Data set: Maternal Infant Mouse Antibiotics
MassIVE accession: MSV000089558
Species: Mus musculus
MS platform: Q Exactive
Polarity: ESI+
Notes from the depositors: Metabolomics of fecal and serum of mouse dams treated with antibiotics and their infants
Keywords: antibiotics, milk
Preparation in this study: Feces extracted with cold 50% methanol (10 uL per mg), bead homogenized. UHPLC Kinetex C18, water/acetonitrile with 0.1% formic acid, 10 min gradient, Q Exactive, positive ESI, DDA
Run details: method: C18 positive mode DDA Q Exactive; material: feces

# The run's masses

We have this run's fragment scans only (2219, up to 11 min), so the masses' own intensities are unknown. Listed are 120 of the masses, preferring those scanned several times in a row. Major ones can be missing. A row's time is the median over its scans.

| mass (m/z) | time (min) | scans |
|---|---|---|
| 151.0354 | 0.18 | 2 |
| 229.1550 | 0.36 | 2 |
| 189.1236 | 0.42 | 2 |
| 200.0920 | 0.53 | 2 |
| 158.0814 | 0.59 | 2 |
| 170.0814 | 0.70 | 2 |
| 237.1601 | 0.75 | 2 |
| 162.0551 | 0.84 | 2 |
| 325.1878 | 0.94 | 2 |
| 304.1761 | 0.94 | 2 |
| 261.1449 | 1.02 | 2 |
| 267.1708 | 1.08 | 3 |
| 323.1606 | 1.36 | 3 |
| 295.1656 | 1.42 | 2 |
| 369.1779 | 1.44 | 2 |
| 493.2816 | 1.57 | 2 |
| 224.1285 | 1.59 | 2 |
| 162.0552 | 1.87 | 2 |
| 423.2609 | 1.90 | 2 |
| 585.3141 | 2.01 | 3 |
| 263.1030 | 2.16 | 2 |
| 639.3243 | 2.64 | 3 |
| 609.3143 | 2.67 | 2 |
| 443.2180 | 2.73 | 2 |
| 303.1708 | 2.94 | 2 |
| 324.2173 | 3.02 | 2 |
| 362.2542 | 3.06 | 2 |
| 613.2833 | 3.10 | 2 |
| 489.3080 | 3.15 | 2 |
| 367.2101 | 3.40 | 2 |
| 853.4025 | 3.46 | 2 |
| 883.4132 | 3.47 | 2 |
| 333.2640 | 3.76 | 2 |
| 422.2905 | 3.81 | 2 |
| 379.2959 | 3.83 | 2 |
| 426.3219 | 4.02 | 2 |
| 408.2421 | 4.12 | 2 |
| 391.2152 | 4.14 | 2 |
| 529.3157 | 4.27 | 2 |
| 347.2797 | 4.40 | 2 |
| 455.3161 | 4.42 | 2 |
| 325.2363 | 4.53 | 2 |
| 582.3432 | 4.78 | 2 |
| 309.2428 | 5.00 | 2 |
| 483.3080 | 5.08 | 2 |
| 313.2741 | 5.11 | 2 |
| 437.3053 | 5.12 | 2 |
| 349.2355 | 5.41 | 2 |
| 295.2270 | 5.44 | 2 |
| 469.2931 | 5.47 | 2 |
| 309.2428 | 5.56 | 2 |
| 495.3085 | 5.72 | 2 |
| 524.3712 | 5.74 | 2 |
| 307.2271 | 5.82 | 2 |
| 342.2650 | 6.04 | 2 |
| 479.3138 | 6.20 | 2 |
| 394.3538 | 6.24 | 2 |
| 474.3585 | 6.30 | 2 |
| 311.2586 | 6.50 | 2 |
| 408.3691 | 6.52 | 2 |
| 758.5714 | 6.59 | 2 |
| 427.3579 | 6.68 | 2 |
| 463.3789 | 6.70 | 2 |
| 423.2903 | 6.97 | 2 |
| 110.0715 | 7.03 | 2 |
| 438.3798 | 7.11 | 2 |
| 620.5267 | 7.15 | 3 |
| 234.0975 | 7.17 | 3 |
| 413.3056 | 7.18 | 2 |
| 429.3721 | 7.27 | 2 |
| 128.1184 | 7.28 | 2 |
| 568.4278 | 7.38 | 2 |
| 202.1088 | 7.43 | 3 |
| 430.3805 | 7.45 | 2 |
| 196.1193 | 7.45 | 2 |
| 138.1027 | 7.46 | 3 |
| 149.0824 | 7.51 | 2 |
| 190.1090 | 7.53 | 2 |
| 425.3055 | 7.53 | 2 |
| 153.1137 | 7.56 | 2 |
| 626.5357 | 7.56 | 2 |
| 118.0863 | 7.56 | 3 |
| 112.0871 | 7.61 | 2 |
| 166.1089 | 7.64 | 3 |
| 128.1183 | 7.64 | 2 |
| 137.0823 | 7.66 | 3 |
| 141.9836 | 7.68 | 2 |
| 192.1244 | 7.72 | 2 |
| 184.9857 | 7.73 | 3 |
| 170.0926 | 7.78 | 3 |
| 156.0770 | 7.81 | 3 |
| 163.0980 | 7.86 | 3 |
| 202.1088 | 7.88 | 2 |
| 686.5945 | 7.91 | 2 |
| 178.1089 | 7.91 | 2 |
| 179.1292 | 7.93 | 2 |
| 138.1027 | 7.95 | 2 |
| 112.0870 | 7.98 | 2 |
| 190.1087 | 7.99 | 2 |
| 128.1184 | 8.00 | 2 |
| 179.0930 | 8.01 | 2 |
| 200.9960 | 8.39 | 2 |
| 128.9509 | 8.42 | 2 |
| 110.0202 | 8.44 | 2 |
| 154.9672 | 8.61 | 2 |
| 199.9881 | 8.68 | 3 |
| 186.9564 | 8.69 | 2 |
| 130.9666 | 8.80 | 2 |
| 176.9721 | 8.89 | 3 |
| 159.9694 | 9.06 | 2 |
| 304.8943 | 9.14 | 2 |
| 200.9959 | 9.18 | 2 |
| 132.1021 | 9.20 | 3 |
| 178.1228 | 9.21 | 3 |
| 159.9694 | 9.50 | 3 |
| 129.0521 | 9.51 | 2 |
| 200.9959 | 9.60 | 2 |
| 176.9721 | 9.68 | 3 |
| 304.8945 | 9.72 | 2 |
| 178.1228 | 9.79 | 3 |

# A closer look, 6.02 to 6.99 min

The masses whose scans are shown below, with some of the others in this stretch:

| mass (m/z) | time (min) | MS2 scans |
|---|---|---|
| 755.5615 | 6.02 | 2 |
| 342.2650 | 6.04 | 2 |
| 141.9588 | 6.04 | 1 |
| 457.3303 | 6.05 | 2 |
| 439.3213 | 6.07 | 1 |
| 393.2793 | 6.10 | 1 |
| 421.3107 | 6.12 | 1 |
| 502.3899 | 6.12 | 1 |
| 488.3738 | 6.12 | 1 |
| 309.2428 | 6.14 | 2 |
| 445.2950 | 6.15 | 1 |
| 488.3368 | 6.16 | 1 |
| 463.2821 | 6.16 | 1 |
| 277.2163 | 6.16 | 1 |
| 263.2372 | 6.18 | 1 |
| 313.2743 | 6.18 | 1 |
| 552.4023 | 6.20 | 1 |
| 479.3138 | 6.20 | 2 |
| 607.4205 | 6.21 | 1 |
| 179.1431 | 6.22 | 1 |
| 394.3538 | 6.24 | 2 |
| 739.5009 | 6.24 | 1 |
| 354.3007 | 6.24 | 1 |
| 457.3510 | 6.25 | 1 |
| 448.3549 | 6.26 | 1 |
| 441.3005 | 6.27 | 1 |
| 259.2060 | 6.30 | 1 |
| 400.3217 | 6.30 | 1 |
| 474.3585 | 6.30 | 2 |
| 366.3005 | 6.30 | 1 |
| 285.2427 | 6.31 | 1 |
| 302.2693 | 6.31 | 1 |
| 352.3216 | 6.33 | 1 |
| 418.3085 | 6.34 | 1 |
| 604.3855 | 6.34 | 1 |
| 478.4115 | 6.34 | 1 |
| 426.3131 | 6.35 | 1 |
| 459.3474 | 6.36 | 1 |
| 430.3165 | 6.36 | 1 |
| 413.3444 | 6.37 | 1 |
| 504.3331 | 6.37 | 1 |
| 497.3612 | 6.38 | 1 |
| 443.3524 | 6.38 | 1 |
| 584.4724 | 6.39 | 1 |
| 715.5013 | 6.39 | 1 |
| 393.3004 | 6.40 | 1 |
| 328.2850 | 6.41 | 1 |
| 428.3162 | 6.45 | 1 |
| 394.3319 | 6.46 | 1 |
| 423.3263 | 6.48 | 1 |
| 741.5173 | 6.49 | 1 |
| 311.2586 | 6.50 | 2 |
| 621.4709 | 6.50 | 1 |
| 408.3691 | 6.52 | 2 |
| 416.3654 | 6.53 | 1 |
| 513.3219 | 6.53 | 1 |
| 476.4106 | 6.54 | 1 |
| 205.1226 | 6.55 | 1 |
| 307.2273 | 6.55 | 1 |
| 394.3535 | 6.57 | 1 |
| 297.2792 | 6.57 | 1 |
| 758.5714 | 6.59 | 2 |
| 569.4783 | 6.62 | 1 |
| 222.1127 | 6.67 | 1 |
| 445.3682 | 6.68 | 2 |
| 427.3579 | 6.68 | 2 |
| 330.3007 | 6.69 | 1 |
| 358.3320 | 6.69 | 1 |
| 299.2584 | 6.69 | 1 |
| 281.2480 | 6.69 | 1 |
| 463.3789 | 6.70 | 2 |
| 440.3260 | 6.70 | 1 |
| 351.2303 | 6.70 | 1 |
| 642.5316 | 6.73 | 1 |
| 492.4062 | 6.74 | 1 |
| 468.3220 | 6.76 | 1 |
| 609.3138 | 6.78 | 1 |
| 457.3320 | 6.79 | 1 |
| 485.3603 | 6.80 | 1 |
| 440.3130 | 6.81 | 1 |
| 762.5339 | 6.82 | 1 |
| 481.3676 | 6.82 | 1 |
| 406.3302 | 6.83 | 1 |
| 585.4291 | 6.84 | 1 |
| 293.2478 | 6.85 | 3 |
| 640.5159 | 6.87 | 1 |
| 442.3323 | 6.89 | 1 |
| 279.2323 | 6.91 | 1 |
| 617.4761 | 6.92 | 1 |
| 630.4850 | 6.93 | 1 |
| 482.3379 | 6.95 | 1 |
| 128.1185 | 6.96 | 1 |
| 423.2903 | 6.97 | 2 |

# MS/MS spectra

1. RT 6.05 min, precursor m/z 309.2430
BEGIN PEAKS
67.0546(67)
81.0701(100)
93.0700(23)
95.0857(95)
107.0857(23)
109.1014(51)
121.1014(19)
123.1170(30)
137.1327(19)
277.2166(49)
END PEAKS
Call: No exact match. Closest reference: FA 18:3 ethyl ester ([M+H]+ 307.2632), shifted by +1.9793 (+O -CH2). Formula C19H32O3, [M+H]+. The scaffold is a hypothesis.
Assigned peaks: 137.1327 C10H17+; 123.1170 C9H15+; 109.1014 C8H13+; 107.0857 C8H11+; 95.0857 C7H11+; 93.0700 C7H9+; 81.0701 C6H9+; 67.0546 C5H7+

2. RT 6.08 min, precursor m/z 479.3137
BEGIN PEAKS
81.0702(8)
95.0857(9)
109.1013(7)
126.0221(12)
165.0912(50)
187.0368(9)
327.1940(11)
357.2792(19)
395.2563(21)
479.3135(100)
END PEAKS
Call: Likely formula C29H44O4 ([M+Na]+, ion C29H44NaO4+). Confidence 0.87.
Assigned peaks: 479.3135 C29H44NaO4+ precursor; 395.2563 C24H36NaO3+ (C5H8O lost); 357.2792 C24H37O2+; 327.1940 C19H28NaO3+; 187.0368 C9H8NaO3+; 165.0912 C10H13O2+; 109.1013 C8H13+; 95.0857 C7H11+; 81.0702 C6H9+

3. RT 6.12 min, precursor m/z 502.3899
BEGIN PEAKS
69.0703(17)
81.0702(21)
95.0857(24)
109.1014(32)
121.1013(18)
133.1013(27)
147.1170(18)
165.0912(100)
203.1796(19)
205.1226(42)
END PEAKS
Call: Composition C31H52NO4+; not identified further. Confidence 0.96. Likely class: Prenol lipids.
Assigned peaks: 205.1226 C13H17O2+; 203.1796 C15H23+; 165.0912 C10H13O2+; 147.1170 C11H15+; 133.1013 C10H13+; 109.1014 C8H13+; 95.0857 C7H11+; 81.0702 C6H9+; 69.0703 C5H9+

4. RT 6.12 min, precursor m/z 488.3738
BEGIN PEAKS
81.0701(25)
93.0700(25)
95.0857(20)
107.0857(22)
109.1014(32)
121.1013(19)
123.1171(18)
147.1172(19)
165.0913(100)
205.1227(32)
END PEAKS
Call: Composition C30H50NO4+; not identified further. Confidence 1.00. Likely class: Prenol lipids.
Assigned peaks: 205.1227 C13H17O2+; 165.0913 C10H13O2+; 147.1172 C11H15+; 123.1171 C9H15+; 109.1014 C8H13+; 107.0857 C8H11+; 95.0857 C7H11+; 93.0700 C7H9+; 81.0701 C6H9+

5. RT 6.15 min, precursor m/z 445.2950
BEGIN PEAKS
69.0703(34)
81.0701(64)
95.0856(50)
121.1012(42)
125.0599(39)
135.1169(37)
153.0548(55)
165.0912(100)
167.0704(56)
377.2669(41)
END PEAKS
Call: Ion formula probably C27H41O5+. Confidence 0.84.
Assigned peaks: 167.0704 C9H11O3+; 165.0912 C10H13O2+; 153.0548 C8H9O3+; 135.1169 C10H15+; 125.0599 C7H9O2+; 95.0856 C7H11+; 81.0701 C6H9+; 69.0703 C5H9+

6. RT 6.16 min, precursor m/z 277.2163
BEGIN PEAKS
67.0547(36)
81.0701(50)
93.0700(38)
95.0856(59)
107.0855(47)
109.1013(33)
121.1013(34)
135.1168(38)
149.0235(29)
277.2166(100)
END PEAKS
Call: Composition C18H29O2+; not identified further. Confidence 1.00.
Assigned peaks: 277.2166 C18H29O2+ precursor; 135.1168 C10H15+; 109.1013 C8H13+; 107.0855 C8H11+; 95.0856 C7H11+; 93.0700 C7H9+; 81.0701 C6H9+; 67.0547 C5H7+

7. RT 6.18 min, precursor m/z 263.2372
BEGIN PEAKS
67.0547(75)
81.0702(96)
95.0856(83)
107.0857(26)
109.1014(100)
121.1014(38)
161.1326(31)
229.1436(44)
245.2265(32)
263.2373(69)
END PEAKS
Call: Composition C18H31O+; not identified further. Confidence 1.00.
Assigned peaks: 263.2373 C18H31O+ precursor; 245.2265 C18H29+ (H2O lost); 161.1326 C12H17+; 109.1014 C8H13+; 107.0857 C8H11+; 95.0856 C7H11+; 81.0702 C6H9+; 67.0547 C5H7+

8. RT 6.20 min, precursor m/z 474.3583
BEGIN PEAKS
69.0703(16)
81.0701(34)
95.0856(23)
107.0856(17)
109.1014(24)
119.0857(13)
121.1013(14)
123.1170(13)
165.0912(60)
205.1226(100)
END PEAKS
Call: Composition C29H48NO4+; not identified further. Confidence 1.00.
Assigned peaks: 205.1226 C13H17O2+; 165.0912 C10H13O2+; 123.1170 C9H15+; 119.0857 C9H11+; 109.1014 C8H13+; 107.0856 C8H11+; 95.0856 C7H11+; 81.0701 C6H9+; 69.0703 C5H9+

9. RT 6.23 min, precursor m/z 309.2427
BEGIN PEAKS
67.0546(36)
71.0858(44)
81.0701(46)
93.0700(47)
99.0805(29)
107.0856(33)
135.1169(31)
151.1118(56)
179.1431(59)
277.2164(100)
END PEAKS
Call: Composition C19H33O3+; not identified further. Confidence 1.00. Likely class: Fatty Acyls.
Assigned peaks: 277.2164 C18H29O2+ (CH4O lost); 179.1431 C12H19O+; 151.1118 C10H15O+; 135.1169 C10H15+; 107.0856 C8H11+; 99.0805 C6H11O+; 93.0700 C7H9+; 81.0701 C6H9+; 71.0858 C5H11+; 67.0546 C5H7+

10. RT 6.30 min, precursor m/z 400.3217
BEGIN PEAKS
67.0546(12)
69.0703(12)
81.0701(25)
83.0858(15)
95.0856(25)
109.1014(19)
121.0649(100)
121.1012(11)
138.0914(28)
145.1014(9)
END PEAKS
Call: Level 3: C26H41NO2 | [M+H]+ | FA 18:2 amide of tyramine or isomer.
Assigned peaks: 145.1014 C11H13+; 138.0914 C8H12NO+; 121.0649 C8H9O+; 109.1014 C8H13+; 95.0856 C7H11+; 83.0858 C6H11+; 81.0701 C6H9+; 69.0703 C5H9+; 67.0546 C5H7+

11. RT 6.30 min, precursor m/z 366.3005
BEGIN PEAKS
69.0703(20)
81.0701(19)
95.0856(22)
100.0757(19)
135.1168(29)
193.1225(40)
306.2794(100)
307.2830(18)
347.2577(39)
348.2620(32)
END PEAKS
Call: Composition C22H40NO3+; not identified further. Confidence 0.99.
Assigned peaks: 306.2794 C20H36NO+ (C2H4O2 lost); 193.1225 C12H17O2+; 135.1168 C10H15+; 100.0757 C5H10NO+; 95.0856 C7H11+; 81.0701 C6H9+; 69.0703 C5H9+

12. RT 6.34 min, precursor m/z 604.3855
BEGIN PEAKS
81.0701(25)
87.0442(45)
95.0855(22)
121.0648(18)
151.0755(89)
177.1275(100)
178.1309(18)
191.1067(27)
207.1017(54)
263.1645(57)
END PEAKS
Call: Tentatively Cc1cc(CCC(=O)OCCOCCOCCOC(=O)CCc2cc(C)c(O)c(C(C)(C)C)c2)cc(C(C)(C)C)c1O (C34H50O8, [M+NH4]+). Confidence 0.54.
Assigned peaks: 263.1645 C16H23O3+; 207.1017 C12H15O3+; 191.1067 C12H15O2+; 177.1275 C12H17O+; 151.0755 C9H11O2+; 121.0648 C8H9O+; 95.0855 C7H11+; 87.0442 C4H7O2+; 81.0701 C6H9+
Structure candidates for C34H50O8 [M+NH4]+, most likely first: 0.54 Cc1cc(CCC(=O)OCCOCCOCCOC(=O)CCc2cc(C)c(O)c(C(C)(C)C)c2)cc(C(C)(C)C)c1O; 0.03 Cc1cc(CCC(=O)OCCOCCOCCOC(=O)CCc2cc(C)cc(C(C)(C)C)c2O)c(O)c(C(C)(C)C)c1; 0.43 other

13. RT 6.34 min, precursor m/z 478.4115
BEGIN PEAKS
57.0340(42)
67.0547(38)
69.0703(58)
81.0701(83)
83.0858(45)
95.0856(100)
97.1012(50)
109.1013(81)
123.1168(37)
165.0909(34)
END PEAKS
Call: Ion formula probably C26H56NO6+. Another ion of the same compound would help confirm this. Confidence 0.73.
Assigned peaks: 165.0909 C10H13O2+; 123.1168 C9H15+; 109.1013 C8H13+; 97.1012 C7H13+; 95.0856 C7H11+; 83.0858 C6H11+; 81.0701 C6H9+; 69.0703 C5H9+; 67.0547 C5H7+; 57.0340 C3H5O+

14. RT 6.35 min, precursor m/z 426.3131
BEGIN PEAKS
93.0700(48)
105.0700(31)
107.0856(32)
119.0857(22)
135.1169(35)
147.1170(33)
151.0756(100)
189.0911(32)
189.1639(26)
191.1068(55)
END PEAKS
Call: Small ions: 151.0756 C9H11O2+, 147.1170 C11H15+, 135.1169 C10H15+, 119.0857 C9H11+, 107.0856 C8H11+, 105.0700 C8H9+, 93.0700 C7H9+. Formula candidates: C26H40N3O2+, score 0.45. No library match.

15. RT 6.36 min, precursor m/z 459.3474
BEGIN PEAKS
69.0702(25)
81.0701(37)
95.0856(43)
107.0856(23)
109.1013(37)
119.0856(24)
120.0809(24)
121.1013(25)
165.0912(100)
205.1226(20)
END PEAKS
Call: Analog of Ergosterol peroxide (CC(C)C(C)C=CC(C)C1CCC2C1(C)CCC1C23C=CC2(CC(O)CCC12C)OO3); mass difference +30.0106, +CH2O. Formula C29H46O4, [M+H]+. The formula is firmer than the structure.
Assigned peaks: 205.1226 C13H17O2+; 165.0912 C10H13O2+; 119.0856 C9H11+; 109.1013 C8H13+; 107.0856 C8H11+; 95.0856 C7H11+; 81.0701 C6H9+; 69.0702 C5H9+

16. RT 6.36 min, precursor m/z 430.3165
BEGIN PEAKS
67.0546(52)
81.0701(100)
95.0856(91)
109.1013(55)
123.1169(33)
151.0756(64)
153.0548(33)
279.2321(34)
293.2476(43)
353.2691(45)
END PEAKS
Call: Ion formula probably C23H44NO6+. Confidence 0.53.
Assigned peaks: 353.2691 C21H37O4+ (C2H7NO2 lost); 293.2476 C19H33O2+; 279.2321 C18H31O2+; 153.0548 C8H9O3+; 151.0756 C9H11O2+; 123.1169 C9H15+; 109.1013 C8H13+; 95.0856 C7H11+; 81.0701 C6H9+; 67.0546 C5H7+

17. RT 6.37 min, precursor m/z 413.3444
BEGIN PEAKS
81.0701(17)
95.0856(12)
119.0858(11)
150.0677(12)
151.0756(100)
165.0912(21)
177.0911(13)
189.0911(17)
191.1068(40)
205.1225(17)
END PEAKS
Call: Small ions: 151.0756 C9H11O2+, 119.0858 C9H11+, 95.0856 C7H11+, 81.0701 C6H9+. Formula candidates: C25H49O2S+, score 0.12. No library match.

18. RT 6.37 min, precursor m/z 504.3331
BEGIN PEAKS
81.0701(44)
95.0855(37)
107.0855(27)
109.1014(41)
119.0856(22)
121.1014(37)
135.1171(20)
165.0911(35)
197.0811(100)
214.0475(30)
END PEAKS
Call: Likely formula C29H42O6 ([M+NH4]+, ion C29H46NO6+). Confidence 0.83.
Assigned peaks: 214.0475 C9H10O6+•; 197.0811 C10H13O4+; 165.0911 C10H13O2+; 135.1171 C10H15+; 119.0856 C9H11+; 109.1014 C8H13+; 107.0855 C8H11+; 95.0855 C7H11+; 81.0701 C6H9+

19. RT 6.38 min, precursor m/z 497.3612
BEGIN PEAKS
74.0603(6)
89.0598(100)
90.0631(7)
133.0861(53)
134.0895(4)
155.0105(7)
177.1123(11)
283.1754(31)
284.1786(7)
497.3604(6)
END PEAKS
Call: Ion formula probably C30H50NaO4+. Another ion of the same compound would help confirm this. Confidence 0.86.

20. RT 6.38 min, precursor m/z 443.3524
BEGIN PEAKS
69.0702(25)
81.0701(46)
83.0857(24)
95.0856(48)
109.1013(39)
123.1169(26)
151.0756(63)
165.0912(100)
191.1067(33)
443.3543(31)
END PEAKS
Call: Level 3: related to the [M+H-H2O]+ ion of 24(S)-hydroxycholesterol, CC(C)C(O)CCC(C)C1CCC2C3CC=C4CC(O)CCC4(C)C3CCC12C, with +C2H2O2 (+58.0055 Da). That gives C29H47O3+. The formula is firmer than the structure.
Assigned peaks: 443.3543 C29H47O3+ precursor; 191.1067 C12H15O2+; 165.0912 C10H13O2+; 151.0756 C9H11O2+; 123.1169 C9H15+; 109.1013 C8H13+; 95.0856 C7H11+; 83.0857 C6H11+; 81.0701 C6H9+; 69.0702 C5H9+

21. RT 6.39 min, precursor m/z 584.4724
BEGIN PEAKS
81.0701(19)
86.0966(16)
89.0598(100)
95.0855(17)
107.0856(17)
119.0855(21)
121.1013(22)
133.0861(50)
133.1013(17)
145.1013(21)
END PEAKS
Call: Likely formula C30H62O9 ([M+NH4]+, ion C30H66NO9+). A better scan would help confirm this. Confidence 0.80.
Assigned peaks: 145.1013 C11H13+; 133.1013 C10H13+; 133.0861 C6H13O3+; 119.0855 C9H11+; 107.0856 C8H11+; 95.0855 C7H11+; 89.0598 C4H9O2+; 81.0701 C6H9+
Structure candidates for C30H62O9 [M+NH4]+, most likely first: 0.25 CCCCCCCCCCCCCCOCCOCCOCCOCCOCCOCCOCCOCCO; 0.75 other

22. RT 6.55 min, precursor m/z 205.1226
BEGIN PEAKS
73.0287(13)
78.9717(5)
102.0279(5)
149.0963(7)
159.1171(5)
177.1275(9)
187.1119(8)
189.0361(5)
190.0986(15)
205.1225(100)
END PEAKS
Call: Composition C13H17O2+; not identified further. Confidence 0.98.
Assigned peaks: 205.1225 C13H17O2+ precursor; 190.0986 C12H14O2+•; 187.1119 C13H15O+ (H2O lost); 177.1275 C12H17O+ (CO lost); 159.1171 C12H15+ (CH2O2 lost); 149.0963 C10H13O+ (C3H4O lost); 73.0287 C3H5O2+
Structure candidates for C13H16O2 [M+H]+, most likely first: 0.06 2,6,7-trimethyl-5,8-dihydronaphthalene-1,4-diol, CC1=C(C)Cc2c(O)c(C)cc(O)c2C1; 0.05 4,5a,6,9,9a,9b-hexahydro-1H-dibenzofuran-4a-carbaldehyde, O=CC12CC=CCC1C1CC=CCC1O2; 0.89 other

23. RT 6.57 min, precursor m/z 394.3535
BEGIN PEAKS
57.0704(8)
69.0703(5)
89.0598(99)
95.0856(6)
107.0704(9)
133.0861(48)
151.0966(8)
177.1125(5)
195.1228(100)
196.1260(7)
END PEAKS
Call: Likely formula C21H44O5 ([M+NH4]+, ion C21H48NO5+). Confidence 0.96.
Assigned peaks: 195.1228 C8H19O5+; 151.0966 C6H15O4+; 107.0704 C4H11O3+; 95.0856 C7H11+; 69.0703 C5H9+; 57.0704 C4H9+
Structure candidates for C21H44O5 [M+NH4]+, most likely first: 0.13 2-[2-[2-(2-tridecoxyethoxy)ethoxy]ethoxy]ethanol, CCCCCCCCCCCCCOCCOCCOCCOCCO; 0.06 2-[2-[2-(2-tridecan-7-yloxyethoxy)ethoxy]ethoxy]ethanol, CCCCCCC(CCCCCC)OCCOCCOCCOCCO; 0.04 CCCCCCCCCCCC(C)OCCOCCOCCOCCO (in silico); 0.77 other

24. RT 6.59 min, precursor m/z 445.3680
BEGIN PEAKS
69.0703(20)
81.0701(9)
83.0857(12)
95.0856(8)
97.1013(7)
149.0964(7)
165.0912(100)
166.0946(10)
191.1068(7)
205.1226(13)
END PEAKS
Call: Composition C29H49O3+; not identified further. Confidence 1.00. Likely class: Prenol lipids.
Assigned peaks: 205.1226 C13H17O2+; 191.1068 C12H15O2+; 165.0912 C10H13O2+; 149.0964 C10H13O+; 97.1013 C7H13+; 95.0856 C7H11+; 83.0857 C6H11+; 81.0701 C6H9+; 69.0703 C5H9+

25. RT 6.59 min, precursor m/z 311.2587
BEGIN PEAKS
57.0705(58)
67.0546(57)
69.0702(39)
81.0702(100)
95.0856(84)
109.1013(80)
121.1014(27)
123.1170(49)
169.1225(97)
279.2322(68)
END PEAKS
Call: Composition C19H35O3+; not identified further. Confidence 1.00. Likely class: Fatty Acyls.
Assigned peaks: 279.2322 C18H31O2+ (CH4O lost); 169.1225 C10H17O2+; 123.1170 C9H15+; 109.1013 C8H13+; 95.0856 C7H11+; 81.0702 C6H9+; 69.0702 C5H9+; 67.0546 C5H7+; 57.0705 C4H9+

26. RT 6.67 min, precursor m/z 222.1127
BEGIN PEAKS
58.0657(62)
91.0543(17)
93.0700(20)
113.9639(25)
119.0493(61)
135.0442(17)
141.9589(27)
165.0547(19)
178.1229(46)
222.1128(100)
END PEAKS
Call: Composition C12H16NO3+; not identified further. Confidence 1.00.
Assigned peaks: 222.1128 C12H16NO3+ precursor; 178.1229 C11H16NO+ (CO2 lost); 165.0547 C9H9O3+ (C3H7N lost); 135.0442 C8H7O2+ (C4H9NO lost); 119.0493 C8H7O+; 93.0700 C7H9+; 91.0543 C7H7+; 58.0657 C3H8N+

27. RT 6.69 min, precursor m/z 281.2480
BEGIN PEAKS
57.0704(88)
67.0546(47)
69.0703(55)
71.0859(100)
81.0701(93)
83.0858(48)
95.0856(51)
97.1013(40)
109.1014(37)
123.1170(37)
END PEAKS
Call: Composition C18H33O2+; not identified further. Confidence 1.00. Likely class: Fatty Acyls.
Assigned peaks: 123.1170 C9H15+; 109.1014 C8H13+; 97.1013 C7H13+; 95.0856 C7H11+; 83.0858 C6H11+; 81.0701 C6H9+; 71.0859 C5H11+; 69.0703 C5H9+; 67.0546 C5H7+; 57.0704 C4H9+

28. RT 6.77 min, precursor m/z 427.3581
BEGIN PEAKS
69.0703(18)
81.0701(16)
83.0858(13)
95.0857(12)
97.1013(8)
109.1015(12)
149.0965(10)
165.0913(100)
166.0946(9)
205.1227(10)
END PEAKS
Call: Likely formula C29H46O2 ([M+H]+, ion C29H47O2+). Confidence 0.83.
Assigned peaks: 205.1227 C13H17O2+; 165.0913 C10H13O2+; 149.0965 C10H13O+; 109.1015 C8H13+; 97.1013 C7H13+; 95.0857 C7H11+; 83.0858 C6H11+; 81.0701 C6H9+; 69.0703 C5H9+
Structure candidates for C29H46O2 [M+H]+, most likely first: 0.49 CC(C)=CCCC(C)=CCCC(C)CCCC1(C)CCc2c(C)c(O)c(C)c(C)c2O1; 0.51 other

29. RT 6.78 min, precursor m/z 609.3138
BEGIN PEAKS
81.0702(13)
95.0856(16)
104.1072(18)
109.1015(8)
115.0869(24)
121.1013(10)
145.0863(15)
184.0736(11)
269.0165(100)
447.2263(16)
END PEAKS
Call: Small ions: 145.0863 C7H13O3+, 115.0869 C5H11N2O+, 109.1015 C8H13+, 104.1072 C5H14NO+, 95.0856 C7H11+, 81.0702 C6H9+. Commonly read as 104.1072 (choline), though other structures fit. Formula candidates: C29H45N4O10+, score 0.09. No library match.

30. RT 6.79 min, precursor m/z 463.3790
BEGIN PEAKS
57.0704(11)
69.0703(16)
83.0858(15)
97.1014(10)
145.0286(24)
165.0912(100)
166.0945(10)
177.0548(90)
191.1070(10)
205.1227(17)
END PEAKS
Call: Likely formula C29H50O4 ([M+H]+, ion C29H51O4+). Confidence 0.95.
Assigned peaks: 205.1227 C13H17O2+; 191.1070 C12H15O2+; 177.0548 C10H9O3+; 165.0912 C10H13O2+; 145.0286 C9H5O2+; 97.1014 C7H13+; 83.0858 C6H11+; 69.0703 C5H9+; 57.0704 C4H9+
Structure candidates for C29H50O4 [M+H]+, most likely first: 0.17 Cc1c(C)c2c(c(C)c1O)CCC(C)(CCCC(C)CCCC(C)(O)CCCC(C)(C)O)O2; 0.05 CC1=C(C)C(=O)C(CCC(C)(O)CCCC(C)CCCC(C)CCCC(C)CO)=C(C)C1=O; 0.05 Cc1c(C)c2c(c(C)c1O)CCC(C)(CCCC(C)CC(O)CC(C)CCCC(C)(C)O)O2; 0.73 other

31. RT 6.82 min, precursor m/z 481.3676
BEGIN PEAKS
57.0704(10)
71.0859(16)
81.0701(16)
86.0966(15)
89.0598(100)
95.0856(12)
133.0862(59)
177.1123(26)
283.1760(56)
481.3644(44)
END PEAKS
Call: Small ions: 133.0862 C6H13O3+, 95.0856 C7H11+, 89.0598 C4H9O2+, 86.0966 C5H12N+, 81.0701 C6H9+, 71.0859 C5H11+, 57.0704 C4H9+. Commonly read as 133.0862 (polyethylene glycol unit), 89.0598 (polyethylene glycol unit), 86.0966 (leucine or isoleucine immonium), though other structures fit. Formula: undetermined. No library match.

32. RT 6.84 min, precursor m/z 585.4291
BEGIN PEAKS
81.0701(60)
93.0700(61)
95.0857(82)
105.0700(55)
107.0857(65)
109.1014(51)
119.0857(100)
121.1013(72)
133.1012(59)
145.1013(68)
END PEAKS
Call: Ion formula probably C40H57O3+. Another ion of the same compound would help confirm this. Confidence 0.69.
Assigned peaks: 145.1013 C11H13+; 133.1012 C10H13+; 119.0857 C9H11+; 109.1014 C8H13+; 107.0857 C8H11+; 105.0700 C8H9+; 95.0857 C7H11+; 93.0700 C7H9+; 81.0701 C6H9+

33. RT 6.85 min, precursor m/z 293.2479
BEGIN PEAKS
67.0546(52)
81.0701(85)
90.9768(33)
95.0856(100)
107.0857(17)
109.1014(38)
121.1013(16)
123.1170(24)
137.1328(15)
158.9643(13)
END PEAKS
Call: Composition C19H33O2+; not identified further. Confidence 1.00.
Assigned peaks: 137.1328 C10H17+; 123.1170 C9H15+; 109.1014 C8H13+; 107.0857 C8H11+; 95.0856 C7H11+; 81.0701 C6H9+; 67.0546 C5H7+

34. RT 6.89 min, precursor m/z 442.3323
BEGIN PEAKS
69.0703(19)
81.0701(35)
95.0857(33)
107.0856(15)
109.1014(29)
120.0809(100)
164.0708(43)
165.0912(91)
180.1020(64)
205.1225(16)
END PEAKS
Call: Likely formula C28H43NO3 ([M+H]+, ion C28H44NO3+). Confidence 0.94.
Assigned peaks: 205.1225 C13H17O2+; 180.1020 C10H14NO2+; 165.0912 C10H13O2+; 164.0708 C9H10NO2+; 120.0809 C8H10N+; 109.1014 C8H13+; 107.0856 C8H11+; 95.0857 C7H11+; 81.0701 C6H9+; 69.0703 C5H9+

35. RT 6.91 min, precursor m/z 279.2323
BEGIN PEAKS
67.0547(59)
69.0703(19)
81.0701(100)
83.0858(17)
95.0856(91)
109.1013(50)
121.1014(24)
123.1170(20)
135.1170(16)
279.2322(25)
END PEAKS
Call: Composition C18H31O2+; not identified further. Confidence 1.00.
Assigned peaks: 279.2322 C18H31O2+ precursor; 135.1170 C10H15+; 123.1170 C9H15+; 109.1013 C8H13+; 95.0856 C7H11+; 83.0858 C6H11+; 81.0701 C6H9+; 69.0703 C5H9+; 67.0547 C5H7+

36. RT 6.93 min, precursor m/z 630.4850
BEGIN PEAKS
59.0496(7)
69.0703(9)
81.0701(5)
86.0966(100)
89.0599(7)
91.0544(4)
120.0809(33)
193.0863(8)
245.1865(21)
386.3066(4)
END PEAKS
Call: Ion formula probably C37H64N3O5+. Confidence 0.53.
Assigned peaks: 386.3066 C25H40NO2+; 245.1865 C12H25N2O3+; 193.0863 C11H13O3+; 120.0809 C8H10N+; 91.0544 C7H7+; 86.0966 C5H12N+; 81.0701 C6H9+; 69.0703 C5H9+; 59.0496 C3H7O+

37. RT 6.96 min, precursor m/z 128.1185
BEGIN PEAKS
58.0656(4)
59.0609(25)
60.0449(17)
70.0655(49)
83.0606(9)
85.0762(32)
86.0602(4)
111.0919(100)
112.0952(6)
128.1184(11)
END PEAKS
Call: Composition C6H14N3+; not identified further. Confidence 1.00.
Assigned peaks: 128.1184 C6H14N3+ precursor; 111.0919 C6H11N2+ (NH3 lost); 85.0762 C4H9N2+ (C2H5N lost); 83.0606 C4H7N2+ (C2H7N lost); 70.0655 C4H8N+ (C2H6N2 lost); 59.0609 C2H7N2+ (C4H7N lost); 58.0656 C3H8N+ (C3H6N2 lost)
Structure candidates for C6H13N3 [M+H]+, most likely first: 0.10 2-(2-methyl-4,5-dihydroimidazol-1-yl)ethanamine, CC1=NCCN1CCN; 0.90 other

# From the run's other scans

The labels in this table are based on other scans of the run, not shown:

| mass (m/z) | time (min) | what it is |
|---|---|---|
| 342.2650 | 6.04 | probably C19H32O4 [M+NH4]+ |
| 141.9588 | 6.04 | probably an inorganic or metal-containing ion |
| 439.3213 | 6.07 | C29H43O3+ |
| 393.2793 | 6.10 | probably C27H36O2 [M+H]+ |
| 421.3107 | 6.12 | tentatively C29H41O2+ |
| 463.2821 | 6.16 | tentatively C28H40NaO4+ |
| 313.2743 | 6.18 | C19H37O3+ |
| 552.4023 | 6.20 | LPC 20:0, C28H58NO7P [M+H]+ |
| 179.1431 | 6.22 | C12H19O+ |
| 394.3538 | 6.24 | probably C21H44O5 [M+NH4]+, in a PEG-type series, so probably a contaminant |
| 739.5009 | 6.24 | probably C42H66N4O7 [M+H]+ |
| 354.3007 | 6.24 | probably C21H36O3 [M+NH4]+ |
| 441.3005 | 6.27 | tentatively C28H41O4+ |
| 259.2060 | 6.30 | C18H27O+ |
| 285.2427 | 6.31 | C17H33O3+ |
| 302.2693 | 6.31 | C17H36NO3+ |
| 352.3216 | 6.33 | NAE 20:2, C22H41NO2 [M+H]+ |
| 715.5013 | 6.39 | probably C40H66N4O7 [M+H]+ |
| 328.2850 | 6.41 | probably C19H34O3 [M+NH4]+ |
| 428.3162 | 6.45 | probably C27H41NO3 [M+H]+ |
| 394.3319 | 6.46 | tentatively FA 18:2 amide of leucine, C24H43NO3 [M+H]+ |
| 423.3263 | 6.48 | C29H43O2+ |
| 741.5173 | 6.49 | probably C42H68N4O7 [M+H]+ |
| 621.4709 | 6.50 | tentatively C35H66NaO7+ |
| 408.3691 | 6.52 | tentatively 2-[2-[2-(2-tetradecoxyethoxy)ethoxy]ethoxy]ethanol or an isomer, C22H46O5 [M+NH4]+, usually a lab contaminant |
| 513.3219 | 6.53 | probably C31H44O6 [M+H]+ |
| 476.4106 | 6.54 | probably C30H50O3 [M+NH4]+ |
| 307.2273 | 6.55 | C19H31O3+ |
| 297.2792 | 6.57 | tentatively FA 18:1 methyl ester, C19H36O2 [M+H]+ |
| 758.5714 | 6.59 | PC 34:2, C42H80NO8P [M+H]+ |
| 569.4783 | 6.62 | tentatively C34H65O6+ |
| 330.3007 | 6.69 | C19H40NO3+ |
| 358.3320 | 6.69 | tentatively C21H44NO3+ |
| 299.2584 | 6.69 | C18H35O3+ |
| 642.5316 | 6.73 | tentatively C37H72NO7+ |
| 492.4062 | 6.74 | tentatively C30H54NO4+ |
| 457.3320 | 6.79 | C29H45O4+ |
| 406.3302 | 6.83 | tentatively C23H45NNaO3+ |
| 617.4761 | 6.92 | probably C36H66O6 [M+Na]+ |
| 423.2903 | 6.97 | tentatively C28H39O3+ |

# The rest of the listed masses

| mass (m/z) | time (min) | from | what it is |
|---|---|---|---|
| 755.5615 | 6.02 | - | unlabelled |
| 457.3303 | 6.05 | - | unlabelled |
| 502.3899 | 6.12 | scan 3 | C31H52NO4+ |
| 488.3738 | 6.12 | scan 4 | C30H50NO4+ |
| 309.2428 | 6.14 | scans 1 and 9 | probably C19H32O3 [M+H]+ |
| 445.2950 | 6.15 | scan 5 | tentatively C27H41O5+ |
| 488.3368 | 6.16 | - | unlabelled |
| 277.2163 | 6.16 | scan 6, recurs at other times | C18H29O2+ (perhaps background, or a peak's tail) |
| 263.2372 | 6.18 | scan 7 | C18H31O+ |
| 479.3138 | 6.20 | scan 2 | probably C29H44O4 [M+Na]+ |
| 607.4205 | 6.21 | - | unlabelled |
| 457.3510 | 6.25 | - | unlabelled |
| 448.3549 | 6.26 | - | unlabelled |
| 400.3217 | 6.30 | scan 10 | tentatively FA 18:2 amide of tyramine or an isomer, C26H41NO2 [M+H]+ |
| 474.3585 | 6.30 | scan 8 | C29H48NO4+ |
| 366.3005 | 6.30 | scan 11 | C22H40NO3+ |
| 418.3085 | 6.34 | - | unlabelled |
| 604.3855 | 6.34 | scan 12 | tentatively Cc1cc(CCC(=O)OCCOCCOCCOC(=O)CCc2cc(C)c(O)c(C(C)(C)C)c2)cc(C(C)(C)C)c1O, C34H50O8 [M+NH4]+, usually a lab contaminant |
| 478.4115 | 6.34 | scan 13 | tentatively C26H56NO6+ |
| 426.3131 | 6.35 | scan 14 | unlabelled |
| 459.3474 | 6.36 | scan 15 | probably C29H46O4 [M+H]+ |
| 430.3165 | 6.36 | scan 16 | tentatively C23H44NO6+ |
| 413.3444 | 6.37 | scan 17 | unlabelled |
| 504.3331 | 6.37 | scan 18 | probably C29H42O6 [M+NH4]+ |
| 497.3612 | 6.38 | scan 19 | tentatively C30H50NaO4+ |
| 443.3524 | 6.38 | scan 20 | C29H47O3+ |
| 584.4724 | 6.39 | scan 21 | probably C30H62O9 [M+NH4]+, in a PEG-type series, so probably a contaminant |
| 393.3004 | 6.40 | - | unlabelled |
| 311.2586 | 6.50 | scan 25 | C19H35O3+ |
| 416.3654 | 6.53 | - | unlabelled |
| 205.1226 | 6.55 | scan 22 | C13H17O2+ |
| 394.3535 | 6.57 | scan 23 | probably C21H44O5 [M+NH4]+, in a PEG-type series, so probably a contaminant |
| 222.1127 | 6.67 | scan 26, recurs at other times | C12H16NO3+ (perhaps background, or a peak's tail) |
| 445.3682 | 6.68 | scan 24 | C29H49O3+ |
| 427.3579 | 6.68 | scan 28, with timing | probably [M+H-2H2O]+ of the molecule that gives 463.3789 (C29H50O4) |
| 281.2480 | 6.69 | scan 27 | C18H33O2+ |
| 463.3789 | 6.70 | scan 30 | probably C29H50O4 [M+H]+ |
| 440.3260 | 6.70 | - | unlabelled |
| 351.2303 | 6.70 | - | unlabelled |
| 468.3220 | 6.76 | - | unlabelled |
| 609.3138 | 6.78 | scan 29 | unlabelled |
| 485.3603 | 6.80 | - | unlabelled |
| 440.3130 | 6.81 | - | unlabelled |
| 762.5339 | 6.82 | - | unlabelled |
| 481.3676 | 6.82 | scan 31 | unlabelled |
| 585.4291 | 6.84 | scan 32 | tentatively C40H57O3+ |
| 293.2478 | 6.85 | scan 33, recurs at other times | C19H33O2+ (perhaps background, or a peak's tail) |
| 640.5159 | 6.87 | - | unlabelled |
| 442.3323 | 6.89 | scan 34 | probably C28H43NO3 [M+H]+ |
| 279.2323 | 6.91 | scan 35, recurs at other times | C18H31O2+ (perhaps background, or a peak's tail) |
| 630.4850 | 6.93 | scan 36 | tentatively C37H64N3O5+ |
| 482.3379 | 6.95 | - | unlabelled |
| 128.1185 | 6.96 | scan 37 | C6H14N3+ |

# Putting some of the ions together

- At 6.70 min, 2 masses probably come from one molecule, C29H50O4: 463.3789 [M+H]+ and 427.3579 [M+H-2H2O]+.